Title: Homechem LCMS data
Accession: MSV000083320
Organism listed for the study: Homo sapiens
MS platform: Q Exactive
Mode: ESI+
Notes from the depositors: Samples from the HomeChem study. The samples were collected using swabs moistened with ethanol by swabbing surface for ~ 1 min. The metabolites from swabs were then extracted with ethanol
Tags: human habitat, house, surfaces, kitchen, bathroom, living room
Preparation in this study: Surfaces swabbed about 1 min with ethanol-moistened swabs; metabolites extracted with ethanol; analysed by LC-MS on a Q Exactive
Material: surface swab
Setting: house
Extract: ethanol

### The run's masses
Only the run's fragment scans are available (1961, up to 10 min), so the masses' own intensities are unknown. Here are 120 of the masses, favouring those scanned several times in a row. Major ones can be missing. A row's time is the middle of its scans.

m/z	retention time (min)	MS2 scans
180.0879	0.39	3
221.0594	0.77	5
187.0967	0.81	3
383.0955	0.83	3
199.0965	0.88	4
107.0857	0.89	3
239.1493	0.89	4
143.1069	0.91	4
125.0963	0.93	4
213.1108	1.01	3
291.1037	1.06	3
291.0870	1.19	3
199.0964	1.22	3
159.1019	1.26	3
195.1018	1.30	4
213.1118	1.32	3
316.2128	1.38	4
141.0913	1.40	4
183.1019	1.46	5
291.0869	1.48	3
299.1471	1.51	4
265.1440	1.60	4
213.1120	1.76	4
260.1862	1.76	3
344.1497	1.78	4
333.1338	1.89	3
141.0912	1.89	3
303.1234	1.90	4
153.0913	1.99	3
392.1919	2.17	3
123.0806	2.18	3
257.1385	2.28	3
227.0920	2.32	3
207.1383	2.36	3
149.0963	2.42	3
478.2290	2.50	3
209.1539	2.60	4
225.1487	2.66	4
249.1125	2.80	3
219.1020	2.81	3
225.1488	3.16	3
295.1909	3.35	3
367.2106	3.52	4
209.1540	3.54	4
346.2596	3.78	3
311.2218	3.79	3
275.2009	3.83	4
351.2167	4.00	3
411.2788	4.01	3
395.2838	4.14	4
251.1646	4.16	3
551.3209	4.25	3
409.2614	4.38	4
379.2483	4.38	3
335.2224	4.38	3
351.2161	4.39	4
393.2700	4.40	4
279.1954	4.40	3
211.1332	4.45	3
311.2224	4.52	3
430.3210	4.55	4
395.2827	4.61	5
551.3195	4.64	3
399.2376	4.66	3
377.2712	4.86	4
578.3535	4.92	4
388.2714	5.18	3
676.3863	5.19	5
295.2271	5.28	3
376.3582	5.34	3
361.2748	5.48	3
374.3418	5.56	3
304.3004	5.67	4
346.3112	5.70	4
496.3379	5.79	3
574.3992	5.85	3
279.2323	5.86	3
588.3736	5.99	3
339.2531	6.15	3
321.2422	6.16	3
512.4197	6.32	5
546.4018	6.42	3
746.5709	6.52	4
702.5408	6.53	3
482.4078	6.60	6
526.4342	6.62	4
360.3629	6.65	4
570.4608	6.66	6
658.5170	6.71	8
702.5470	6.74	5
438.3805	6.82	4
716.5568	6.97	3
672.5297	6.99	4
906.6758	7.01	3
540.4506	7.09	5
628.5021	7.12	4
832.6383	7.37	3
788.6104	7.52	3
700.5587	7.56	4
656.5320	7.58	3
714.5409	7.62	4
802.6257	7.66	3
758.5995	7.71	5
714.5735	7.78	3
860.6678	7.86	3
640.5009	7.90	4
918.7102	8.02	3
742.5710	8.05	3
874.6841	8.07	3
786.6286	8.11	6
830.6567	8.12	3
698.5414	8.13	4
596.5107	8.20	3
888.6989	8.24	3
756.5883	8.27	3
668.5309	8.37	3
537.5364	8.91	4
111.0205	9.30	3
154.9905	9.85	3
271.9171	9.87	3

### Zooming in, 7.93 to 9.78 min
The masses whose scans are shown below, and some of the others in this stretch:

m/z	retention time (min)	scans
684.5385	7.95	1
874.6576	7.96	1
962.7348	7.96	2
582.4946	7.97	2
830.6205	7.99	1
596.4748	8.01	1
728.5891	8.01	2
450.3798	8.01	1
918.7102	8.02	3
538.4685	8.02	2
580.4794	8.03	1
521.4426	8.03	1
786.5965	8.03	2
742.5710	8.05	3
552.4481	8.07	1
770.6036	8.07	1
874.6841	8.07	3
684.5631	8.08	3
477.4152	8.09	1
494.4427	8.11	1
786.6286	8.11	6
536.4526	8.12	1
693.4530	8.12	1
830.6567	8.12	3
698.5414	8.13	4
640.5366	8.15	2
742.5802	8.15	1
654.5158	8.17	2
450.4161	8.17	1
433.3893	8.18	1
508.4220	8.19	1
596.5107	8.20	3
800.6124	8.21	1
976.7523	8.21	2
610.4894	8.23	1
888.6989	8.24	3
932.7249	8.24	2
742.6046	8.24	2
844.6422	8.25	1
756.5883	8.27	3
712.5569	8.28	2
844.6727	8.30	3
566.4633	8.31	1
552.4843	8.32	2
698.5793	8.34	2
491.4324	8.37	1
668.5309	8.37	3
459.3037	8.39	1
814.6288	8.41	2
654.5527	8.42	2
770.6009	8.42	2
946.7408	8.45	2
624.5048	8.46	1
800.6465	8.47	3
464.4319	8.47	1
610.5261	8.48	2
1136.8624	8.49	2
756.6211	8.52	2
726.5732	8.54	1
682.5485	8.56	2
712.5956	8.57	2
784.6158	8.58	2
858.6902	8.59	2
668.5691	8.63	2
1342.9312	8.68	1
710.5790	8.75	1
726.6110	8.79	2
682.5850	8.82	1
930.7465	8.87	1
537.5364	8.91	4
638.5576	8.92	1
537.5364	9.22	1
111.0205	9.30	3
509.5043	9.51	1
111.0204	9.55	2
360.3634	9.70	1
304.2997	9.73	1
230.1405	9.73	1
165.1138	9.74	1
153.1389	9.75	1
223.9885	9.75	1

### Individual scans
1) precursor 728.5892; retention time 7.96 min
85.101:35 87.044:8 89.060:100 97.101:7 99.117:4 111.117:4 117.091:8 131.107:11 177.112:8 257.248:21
[M+NH4]+ of C38H78O11; a weak lead is CCCCCCCCCCCCOCC(C)OCC(C)OCC(C)OCC(C)OCC(C)OCC(C)OCCOCCOCCOCCO or something close to it. Likely class: Organooxygen compounds.

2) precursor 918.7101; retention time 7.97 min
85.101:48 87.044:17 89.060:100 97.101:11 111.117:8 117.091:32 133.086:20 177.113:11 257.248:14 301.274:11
By mass alone: 133.086 C6H13O3+, 117.091 C6H13O2+, 89.060 C4H9O2+, 87.044 C4H7O2+, 85.101 C6H13+.

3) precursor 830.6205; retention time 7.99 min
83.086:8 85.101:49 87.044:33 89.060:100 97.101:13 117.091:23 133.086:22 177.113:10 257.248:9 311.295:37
Fragments: 89.060 C4H9O2+, 85.101 C6H13+. Likely formula C42H84O14 ([M+NH4]+, ion C42H88NO14+).
Ranked candidates for C42H84O14 [M+NH4]+: 49% CCCCCCCCCCCCCCCCCC(=O)OCCOCCOCCOCCOCCOCCOCCOCCOCCOCCOCCOCCO; 4% CCCCCCCCCCCCOCCOCCOCCOCCOCCOCCOCCOCCOCCOCCOCCOCCOC(=O)CCCCC; 4% CCCCCCCCCCCCCCCCOCCOCCOCCOCCOCCOCCOCCOCCOCCOCCOCCOCCC(=O)OC; 43% none of these

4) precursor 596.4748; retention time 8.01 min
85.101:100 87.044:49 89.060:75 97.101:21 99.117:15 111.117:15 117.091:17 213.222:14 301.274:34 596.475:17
Assigned product ions: 301.274 C18H37O3+, 87.044 C4H7O2+, 85.101 C6H13+. [M+NH4]+ of C31H62O9; a weak lead is C=CCOCCOCCOCCOCCOCCOCCOCCOCCOCCCCCCCCCCCC or something close to it.
Ranked candidates for C31H62O9 [M+NH4]+: 30% C=CCOCCOCCOCCOCCOCCOCCOCCOCCOCCCCCCCCCCCC; 3% CCCCCCCCCCCCOCCOCCOCCOCCOCCOCCOCCOC1CCCCO1; 67% none of these

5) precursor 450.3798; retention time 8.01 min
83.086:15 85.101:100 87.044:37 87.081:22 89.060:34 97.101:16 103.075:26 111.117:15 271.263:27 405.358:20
Losses from the precursor: CH3NO to 405.358. Fragment formulas: 405.358 C23H49O5+, 271.263 C17H35O2+, 103.075 C5H11O2+, 87.081 C5H11O+, 87.044 C4H7O2+, 85.101 C6H13+. Likely formula C24H48O6 ([M+NH4]+, ion C24H52NO6+).

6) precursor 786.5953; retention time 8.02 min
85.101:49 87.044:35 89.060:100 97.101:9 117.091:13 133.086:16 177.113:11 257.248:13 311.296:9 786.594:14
Peaks explained: 133.086 C6H13O3+, 89.060 C4H9O2+, 87.044 C4H7O2+, 85.101 C6H13+. Likely formula C40H80O13 ([M+NH4]+, ion C40H84NO13+).
Ranked candidates for C40H80O13 [M+NH4]+: 10% CCCCCCCCCCCCOCCOCCOCCOCCOCCOCCOCCOCCOCCOCCOCCOC(=O)CCCCC; 8% C=C(C)COCCOCCOCCOCCOCCOCCOCCOCCOCCOCCOCCOCCOCCCCCCCCCCCC (in silico); 82% none of these

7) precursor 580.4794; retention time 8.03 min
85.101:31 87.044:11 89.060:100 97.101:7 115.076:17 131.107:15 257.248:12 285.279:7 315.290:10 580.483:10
Likely formula C31H62O8 ([M+NH4]+, ion C31H66NO8+). Likely class: Organooxygen compounds.
Ranked candidates for C31H62O8 [M+NH4]+: 16% C=CCOCCOCCOCCOCCOCCOCCOCCOCCCCCCCCCCCCCC (in silico); 84% none of these

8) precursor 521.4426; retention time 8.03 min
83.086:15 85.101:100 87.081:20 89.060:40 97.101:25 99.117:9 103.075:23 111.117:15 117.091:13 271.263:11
Peaks explained: 97.101 C7H13+, 85.101 C6H13+. Likely formula C29H60O7 ([M+H]+, ion C29H61O7+).
Ranked candidates for C29H60O7 [M+H]+: 16% CCCCCCCCCCCCCCOCC(C)OCC(C)OCC(C)OCCOCCOCCO; 84% none of these

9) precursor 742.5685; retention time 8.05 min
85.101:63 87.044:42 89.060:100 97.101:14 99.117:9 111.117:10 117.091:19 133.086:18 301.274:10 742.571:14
Fragments: 89.060 C4H9O2+, 85.101 C6H13+. Tentative composition C38H80NO12+.

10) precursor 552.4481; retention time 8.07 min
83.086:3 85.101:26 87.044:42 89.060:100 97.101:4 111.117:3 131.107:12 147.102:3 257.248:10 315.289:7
Fragments: 131.107 C7H15O2+, 87.044 C4H7O2+, 85.101 C6H13+. [M+NH4]+ of C29H58O8; a weak lead is C=CCOCCOCCOCCOCCOCCOCCOCCOCCCCCCCCCCCC or something close to it.
Ranked candidates for C29H58O8 [M+NH4]+: 38% C=CCOCCOCCOCCOCCOCCOCCOCCOCCCCCCCCCCCC; 62% none of these

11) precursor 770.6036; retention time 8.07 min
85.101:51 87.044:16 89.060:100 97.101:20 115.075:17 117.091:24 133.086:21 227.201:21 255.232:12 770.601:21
Fragment formulas: 227.201 C14H27O2+, 133.086 C6H13O3+, 117.091 C6H13O2+, 97.101 C7H13+, 89.060 C4H9O2+, 85.101 C6H13+. Tentative composition C40H84NO12+.

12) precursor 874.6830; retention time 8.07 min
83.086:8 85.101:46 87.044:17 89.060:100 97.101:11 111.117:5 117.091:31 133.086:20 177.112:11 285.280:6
Assigned product ions: 89.060 C4H9O2+, 85.101 C6H13+. Likely formula C45H92O14 ([M+NH4]+, ion C45H96NO14+).

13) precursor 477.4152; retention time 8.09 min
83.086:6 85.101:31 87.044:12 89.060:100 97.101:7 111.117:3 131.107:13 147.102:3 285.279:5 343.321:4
Peaks explained: 131.107 C7H15O2+, 97.101 C7H13+, 87.044 C4H7O2+, 85.101 C6H13+. Likely formula C27H56O6 ([M+H]+, ion C27H57O6+). Likely class: Organooxygen compounds.
Ranked candidates for C27H56O6 [M+H]+: 16% CCCCCCCCCCCCCCOCC(C)OCC(C)OCC(C)OCCOCCO; 9% CCCCCCCCCCCCOCC(C)OCC(C)OCC(C)OCC(C)OCC(C)O (in silico); 7% CCCCCCCCCCCCOC(C)COC(C)COC(C)COC(C)COC(C)CO; 68% none of these

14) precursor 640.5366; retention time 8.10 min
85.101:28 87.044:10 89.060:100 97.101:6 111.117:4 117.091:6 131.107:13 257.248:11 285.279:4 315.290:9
Assigned ions: 131.107 C7H15O2+, 85.101 C6H13+. Likely formula C34H70O9 ([M+NH4]+, ion C34H74NO9+). Likely class: Organooxygen compounds.
Ranked candidates for C34H70O9 [M+NH4]+: 10% CCCCCCCCCCCCOCC(C)OCC(C)OCC(C)OCC(C)OCC(C)OCC(C)OCCOCCO; 90% none of these

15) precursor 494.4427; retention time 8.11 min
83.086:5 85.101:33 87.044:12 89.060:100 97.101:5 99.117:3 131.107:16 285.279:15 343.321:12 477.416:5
Appears at about the same time as scan 13, and together they fit one molecule, C27H56O6, as [M+H]+ there and [M+NH4]+ here. Peaks explained: 131.107 C7H15O2+, 87.044 C4H7O2+, 85.101 C6H13+. [M+NH4]+ of C27H56O6; a weak lead is CCCCCCCCCCCCCCOCC(C)OCC(C)OCC(C)OCCOCCO or something close to it.
Ranked candidates for C27H56O6 [M+NH4]+: 25% CCCCCCCCCCCCCCOCC(C)OCC(C)OCC(C)OCCOCCO; 4% CCCCCCCCCCCCCCOCCOCCOCC(C)OCCOCCOCC (in silico); 71% none of these

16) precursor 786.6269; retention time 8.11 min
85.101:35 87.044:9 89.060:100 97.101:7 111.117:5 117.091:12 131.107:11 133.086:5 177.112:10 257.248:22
By mass alone: 131.107 C7H15O2+, 117.091 C6H13O2+, 89.060 C4H9O2+, 87.044 C4H7O2+, 85.101 C6H13+.

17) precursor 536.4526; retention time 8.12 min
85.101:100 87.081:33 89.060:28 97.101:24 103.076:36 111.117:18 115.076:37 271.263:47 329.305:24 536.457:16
Assigned ions: 271.263 C17H35O2+, 115.076 C6H11O2+, 103.076 C5H11O2+, 85.101 C6H13+. Likely formula C29H58O7 ([M+NH4]+, ion C29H62NO7+).

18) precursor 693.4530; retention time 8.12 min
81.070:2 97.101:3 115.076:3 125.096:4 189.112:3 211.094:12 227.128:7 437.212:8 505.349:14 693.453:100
Assigned ions: 505.349 C28H50NaO6+, 227.128 C12H19O4+, 211.094 C9H16NaO4+. Tentative composition C37H66NaO10+.

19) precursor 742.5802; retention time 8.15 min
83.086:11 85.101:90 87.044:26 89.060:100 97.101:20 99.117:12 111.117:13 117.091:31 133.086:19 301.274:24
By mass alone: 117.091 C6H13O2+, 97.101 C7H13+, 89.060 C4H9O2+, 87.044 C4H7O2+, 85.101 C6H13+.

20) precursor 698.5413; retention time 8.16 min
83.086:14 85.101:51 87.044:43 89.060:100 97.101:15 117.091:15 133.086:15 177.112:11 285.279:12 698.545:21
Fragment formulas: 117.091 C6H13O2+, 89.060 C4H9O2+, 87.044 C4H7O2+, 85.101 C6H13+. Likely formula C36H72O11 ([M+NH4]+, ion C36H76NO11+).
Ranked candidates for C36H72O11 [M+NH4]+: 11% C=C(C)COCCOCCOCCOCCOCCOCCOCCOCCOCCOCCOCCCCCCCCCCCC (in silico); 3% C=CCOCCOCCOCCOCCOCCOCCOC(C)COCCOCCOCCOCCCCCCCCCCCC (in silico); 86% none of these

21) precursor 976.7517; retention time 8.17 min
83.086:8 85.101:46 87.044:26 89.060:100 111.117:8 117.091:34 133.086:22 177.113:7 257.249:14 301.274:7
By mass alone: 133.086 C6H13O3+, 117.091 C6H13O2+, 89.060 C4H9O2+, 87.044 C4H7O2+, 85.101 C6H13+.

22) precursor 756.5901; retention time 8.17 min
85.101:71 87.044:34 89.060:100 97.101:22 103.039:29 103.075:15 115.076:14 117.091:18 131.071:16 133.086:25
By mass alone: 133.086 C6H13O3+, 103.039 C4H7O3+, 89.060 C4H9O2+, 87.044 C4H7O2+, 85.101 C6H13+.

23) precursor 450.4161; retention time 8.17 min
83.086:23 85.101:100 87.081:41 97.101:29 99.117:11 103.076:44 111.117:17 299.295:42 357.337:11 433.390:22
Losses from the precursor: NH3 to 433.390. Peaks explained: 103.076 C5H11O2+, 97.101 C7H13+, 87.081 C5H11O+, 85.101 C6H13+. Likely formula C25H52O5 ([M+NH4]+, ion C25H56NO5+). Likely class: Organooxygen compounds.

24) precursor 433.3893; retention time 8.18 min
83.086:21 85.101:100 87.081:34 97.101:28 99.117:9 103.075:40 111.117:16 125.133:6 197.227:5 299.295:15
Elutes with scan 23, and the two masses fit one molecule, C25H52O5, as [M+NH4]+ there and [M+H]+ here. The ion is then C25H53O5+.

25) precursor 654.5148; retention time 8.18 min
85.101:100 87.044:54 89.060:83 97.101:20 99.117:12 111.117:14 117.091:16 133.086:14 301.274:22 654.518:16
Likely formula C34H68O10 ([M+NH4]+, ion C34H72NO10+). Likely class: Organooxygen compounds.

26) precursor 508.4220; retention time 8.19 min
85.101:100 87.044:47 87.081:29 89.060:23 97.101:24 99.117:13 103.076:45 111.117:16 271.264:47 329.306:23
Likely formula C27H54O7 ([M+NH4]+, ion C27H58NO7+). A better scan would help confirm this.

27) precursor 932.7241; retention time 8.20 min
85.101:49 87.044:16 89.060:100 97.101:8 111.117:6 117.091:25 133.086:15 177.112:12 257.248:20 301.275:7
Likely formula C48H98O15 ([M+NH4]+, ion C48H102NO15+).

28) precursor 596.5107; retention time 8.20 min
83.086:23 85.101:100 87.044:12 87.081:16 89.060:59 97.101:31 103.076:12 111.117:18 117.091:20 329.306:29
Assigned product ions: 97.101 C7H13+, 85.101 C6H13+, 83.086 C6H11+. [M+NH4]+ of C32H66O8; a weak lead is CCCCCCCCCCCCCCCOCC(C)OCC(C)OCC(C)OCCOCCOCCOCCO or something close to it. Likely class: Organooxygen compounds.

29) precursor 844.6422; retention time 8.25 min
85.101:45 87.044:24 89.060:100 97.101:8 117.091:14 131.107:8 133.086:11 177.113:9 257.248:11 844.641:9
By mass alone: 133.086 C6H13O3+, 117.091 C6H13O2+, 89.060 C4H9O2+, 87.044 C4H7O2+, 85.101 C6H13+.

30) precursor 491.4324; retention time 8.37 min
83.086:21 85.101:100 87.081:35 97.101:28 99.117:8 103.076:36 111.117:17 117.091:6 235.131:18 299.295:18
Fragment formulas: 103.076 C5H11O2+, 97.101 C7H13+, 87.081 C5H11O+, 85.101 C6H13+. Likely formula C28H58O6 ([M+H]+, ion C28H59O6+). Likely class: Organooxygen compounds.

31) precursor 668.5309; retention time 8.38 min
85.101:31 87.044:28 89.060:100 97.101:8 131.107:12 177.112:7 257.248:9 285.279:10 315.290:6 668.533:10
Fragment formulas: 87.044 C4H7O2+, 85.101 C6H13+. Likely formula C35H70O10 ([M+NH4]+, ion C35H74NO10+).
Ranked candidates for C35H70O10 [M+NH4]+: 16% C=CCOCCOCCOCCOCCOCCOCCOCCOCCOCCOCCCCCCCCCCCCCC (in silico); 84% none of these

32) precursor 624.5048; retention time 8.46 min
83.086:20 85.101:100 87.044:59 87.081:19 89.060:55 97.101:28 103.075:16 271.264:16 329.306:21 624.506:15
Fragments: 329.306 C20H41O3+, 97.101 C7H13+, 87.044 C4H7O2+, 85.101 C6H13+. Likely formula C33H66O9 ([M+NH4]+, ion C33H70NO9+). Likely class: Organooxygen compounds.

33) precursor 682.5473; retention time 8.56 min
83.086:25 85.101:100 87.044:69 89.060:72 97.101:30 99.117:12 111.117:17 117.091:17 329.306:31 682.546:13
The ion is C36H76NO10+. Another ion of the same compound would help confirm this.

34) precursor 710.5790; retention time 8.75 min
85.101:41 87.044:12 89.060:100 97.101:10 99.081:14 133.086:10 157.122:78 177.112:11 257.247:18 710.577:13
Fragments: 157.122 C9H17O2+, 85.101 C6H13+. Likely formula C38H76O10 ([M+NH4]+, ion C38H80NO10+).

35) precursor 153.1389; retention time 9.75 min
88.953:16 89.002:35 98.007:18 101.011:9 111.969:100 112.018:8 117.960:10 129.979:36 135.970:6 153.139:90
Tentative composition C9H17N2+. This spectrum alone may not be enough to confirm it. Some main peaks are unassigned, so the spectrum may be mixed.

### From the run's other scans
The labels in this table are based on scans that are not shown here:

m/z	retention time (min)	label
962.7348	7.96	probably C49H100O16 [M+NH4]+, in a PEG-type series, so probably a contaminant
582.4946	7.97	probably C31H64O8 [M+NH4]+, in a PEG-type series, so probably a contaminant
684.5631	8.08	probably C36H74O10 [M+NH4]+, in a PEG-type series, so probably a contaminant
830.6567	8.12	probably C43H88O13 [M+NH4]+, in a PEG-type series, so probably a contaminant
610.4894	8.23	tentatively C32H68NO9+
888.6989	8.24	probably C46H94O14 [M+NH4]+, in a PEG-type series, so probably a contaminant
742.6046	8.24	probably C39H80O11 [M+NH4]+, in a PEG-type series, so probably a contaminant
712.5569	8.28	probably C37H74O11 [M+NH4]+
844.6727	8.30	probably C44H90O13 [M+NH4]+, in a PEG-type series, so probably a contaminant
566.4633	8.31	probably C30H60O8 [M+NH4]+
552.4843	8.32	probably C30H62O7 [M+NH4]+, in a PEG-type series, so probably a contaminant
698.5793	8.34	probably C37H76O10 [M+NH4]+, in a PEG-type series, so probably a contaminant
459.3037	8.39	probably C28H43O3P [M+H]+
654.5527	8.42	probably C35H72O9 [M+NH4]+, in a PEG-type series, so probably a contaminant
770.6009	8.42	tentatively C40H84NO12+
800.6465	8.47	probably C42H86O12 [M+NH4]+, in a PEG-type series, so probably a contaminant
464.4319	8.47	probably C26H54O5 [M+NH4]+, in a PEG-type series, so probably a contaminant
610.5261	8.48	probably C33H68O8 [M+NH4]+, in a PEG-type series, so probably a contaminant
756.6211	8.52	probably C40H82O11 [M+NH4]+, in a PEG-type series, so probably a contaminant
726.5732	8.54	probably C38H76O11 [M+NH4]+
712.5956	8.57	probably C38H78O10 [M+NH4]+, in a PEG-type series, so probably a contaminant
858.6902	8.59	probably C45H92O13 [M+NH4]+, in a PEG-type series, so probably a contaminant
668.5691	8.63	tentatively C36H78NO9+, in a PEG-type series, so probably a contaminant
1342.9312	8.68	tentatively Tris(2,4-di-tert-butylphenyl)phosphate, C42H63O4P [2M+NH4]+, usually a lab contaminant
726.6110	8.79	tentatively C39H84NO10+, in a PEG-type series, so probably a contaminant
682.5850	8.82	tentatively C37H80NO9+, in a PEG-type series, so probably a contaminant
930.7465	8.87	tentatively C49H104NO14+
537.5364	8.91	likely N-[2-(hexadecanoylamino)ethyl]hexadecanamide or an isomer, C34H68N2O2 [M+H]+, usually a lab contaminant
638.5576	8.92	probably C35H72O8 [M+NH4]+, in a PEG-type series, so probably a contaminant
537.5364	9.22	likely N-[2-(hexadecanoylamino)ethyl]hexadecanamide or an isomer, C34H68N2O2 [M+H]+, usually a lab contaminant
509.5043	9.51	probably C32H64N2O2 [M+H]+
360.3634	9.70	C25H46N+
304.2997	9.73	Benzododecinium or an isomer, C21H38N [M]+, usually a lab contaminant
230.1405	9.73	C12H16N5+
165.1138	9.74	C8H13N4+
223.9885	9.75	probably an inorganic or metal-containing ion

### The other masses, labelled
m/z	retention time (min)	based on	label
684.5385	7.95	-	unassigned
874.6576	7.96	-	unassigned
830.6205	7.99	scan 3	probably C42H84O14 [M+NH4]+
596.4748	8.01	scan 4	tentatively C=CCOCCOCCOCCOCCOCCOCCOCCOCCOCCCCCCCCCCCC or an isomer, C31H62O9 [M+NH4]+, usually a lab contaminant
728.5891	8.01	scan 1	tentatively CCCCCCCCCCCCOCC(C)OCC(C)OCC(C)OCC(C)OCC(C)OCC(C)OCCOCCOCCOCCO or an isomer, C38H78O11 [M+NH4]+, usually a lab contaminant
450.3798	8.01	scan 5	probably C24H48O6 [M+NH4]+, in a PEG-type series, so probably a contaminant
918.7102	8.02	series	likely a PEG-type polymer or detergent, in a series 44.026 Da apart in neutral mass
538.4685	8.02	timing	probably [M+NH4]+ of the molecule that gives 521.4426 (C29H60O7), in a PEG-type series, so probably a contaminant
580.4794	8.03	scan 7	probably C31H62O8 [M+NH4]+
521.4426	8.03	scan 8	probably C29H60O7 [M+H]+, in a PEG-type series, so probably a contaminant
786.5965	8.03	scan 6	probably C40H80O13 [M+NH4]+
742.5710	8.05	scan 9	tentatively C38H80NO12+
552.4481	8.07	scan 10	tentatively C=CCOCCOCCOCCOCCOCCOCCOCCOCCCCCCCCCCCC or an isomer, C29H58O8 [M+NH4]+, usually a lab contaminant
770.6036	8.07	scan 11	tentatively C40H84NO12+
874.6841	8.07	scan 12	probably C45H92O14 [M+NH4]+, in a PEG-type series, so probably a contaminant
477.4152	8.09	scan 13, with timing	probably [M+H]+ of the molecule that gives 494.4427 (tentatively CCCCCCCCCCCCCCOCC(C)OCC(C)OCC(C)OCCOCCO or an isomer), usually a lab contaminant
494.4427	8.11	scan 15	tentatively CCCCCCCCCCCCCCOCC(C)OCC(C)OCC(C)OCCOCCO or an isomer, C27H56O6 [M+NH4]+, usually a lab contaminant
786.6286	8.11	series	likely a PEG-type polymer or detergent, in a series 44.026 Da apart in neutral mass
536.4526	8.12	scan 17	probably C29H58O7 [M+NH4]+
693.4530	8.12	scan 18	tentatively C37H66NaO10+
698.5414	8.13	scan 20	probably C36H72O11 [M+NH4]+
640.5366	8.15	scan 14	probably C34H70O9 [M+NH4]+, in a PEG-type series, so probably a contaminant
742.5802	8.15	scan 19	unassigned
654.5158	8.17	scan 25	probably C34H68O10 [M+NH4]+
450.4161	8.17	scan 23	probably C25H52O5 [M+NH4]+, in a PEG-type series, so probably a contaminant
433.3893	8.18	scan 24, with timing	probably [M+H]+ of the molecule that gives 450.4161 (C25H52O5), in a PEG-type series, so probably a contaminant
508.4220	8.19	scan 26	probably C27H54O7 [M+NH4]+, in a PEG-type series, so probably a contaminant
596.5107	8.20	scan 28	tentatively CCCCCCCCCCCCCCCOCC(C)OCC(C)OCC(C)OCCOCCOCCOCCO or an isomer, C32H66O8 [M+NH4]+, usually a lab contaminant
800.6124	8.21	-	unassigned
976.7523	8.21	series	likely a PEG-type polymer or detergent, in a series 44.026 Da apart in neutral mass
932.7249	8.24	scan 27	probably C48H98O15 [M+NH4]+, in a PEG-type series, so probably a contaminant
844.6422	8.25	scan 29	unassigned
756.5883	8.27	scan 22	unassigned
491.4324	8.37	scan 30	probably C28H58O6 [M+H]+
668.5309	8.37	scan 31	probably C35H70O10 [M+NH4]+
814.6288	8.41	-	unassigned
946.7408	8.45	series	likely a PEG-type polymer or detergent, in a series 44.026 Da apart in neutral mass
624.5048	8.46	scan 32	probably C33H66O9 [M+NH4]+
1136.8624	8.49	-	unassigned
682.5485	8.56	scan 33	probably C36H76NO10+
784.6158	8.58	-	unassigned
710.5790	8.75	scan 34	probably C38H76O10 [M+NH4]+
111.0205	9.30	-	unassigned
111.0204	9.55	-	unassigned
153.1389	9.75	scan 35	tentatively C9H17N2+ (the spectrum may be mixed)

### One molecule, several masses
- At 8.03 min, 2 masses probably come from one molecule, C29H60O7, in a PEG-type series, so probably a contaminant: 521.4426 [M+H]+ and 538.4685 [M+NH4]+.
- At 8.11 min, 2 masses probably come from one molecule, tentatively CCCCCCCCCCCCCCOCC(C)OCC(C)OCC(C)OCCOCCO or an isomer (C27H56O6), usually a lab contaminant: 494.4427 [M+NH4]+ and 477.4152 [M+H]+.
- At 8.17 min, 2 masses probably come from one molecule, C25H52O5, in a PEG-type series, so probably a contaminant: 450.4161 [M+NH4]+ and 433.3893 [M+H]+.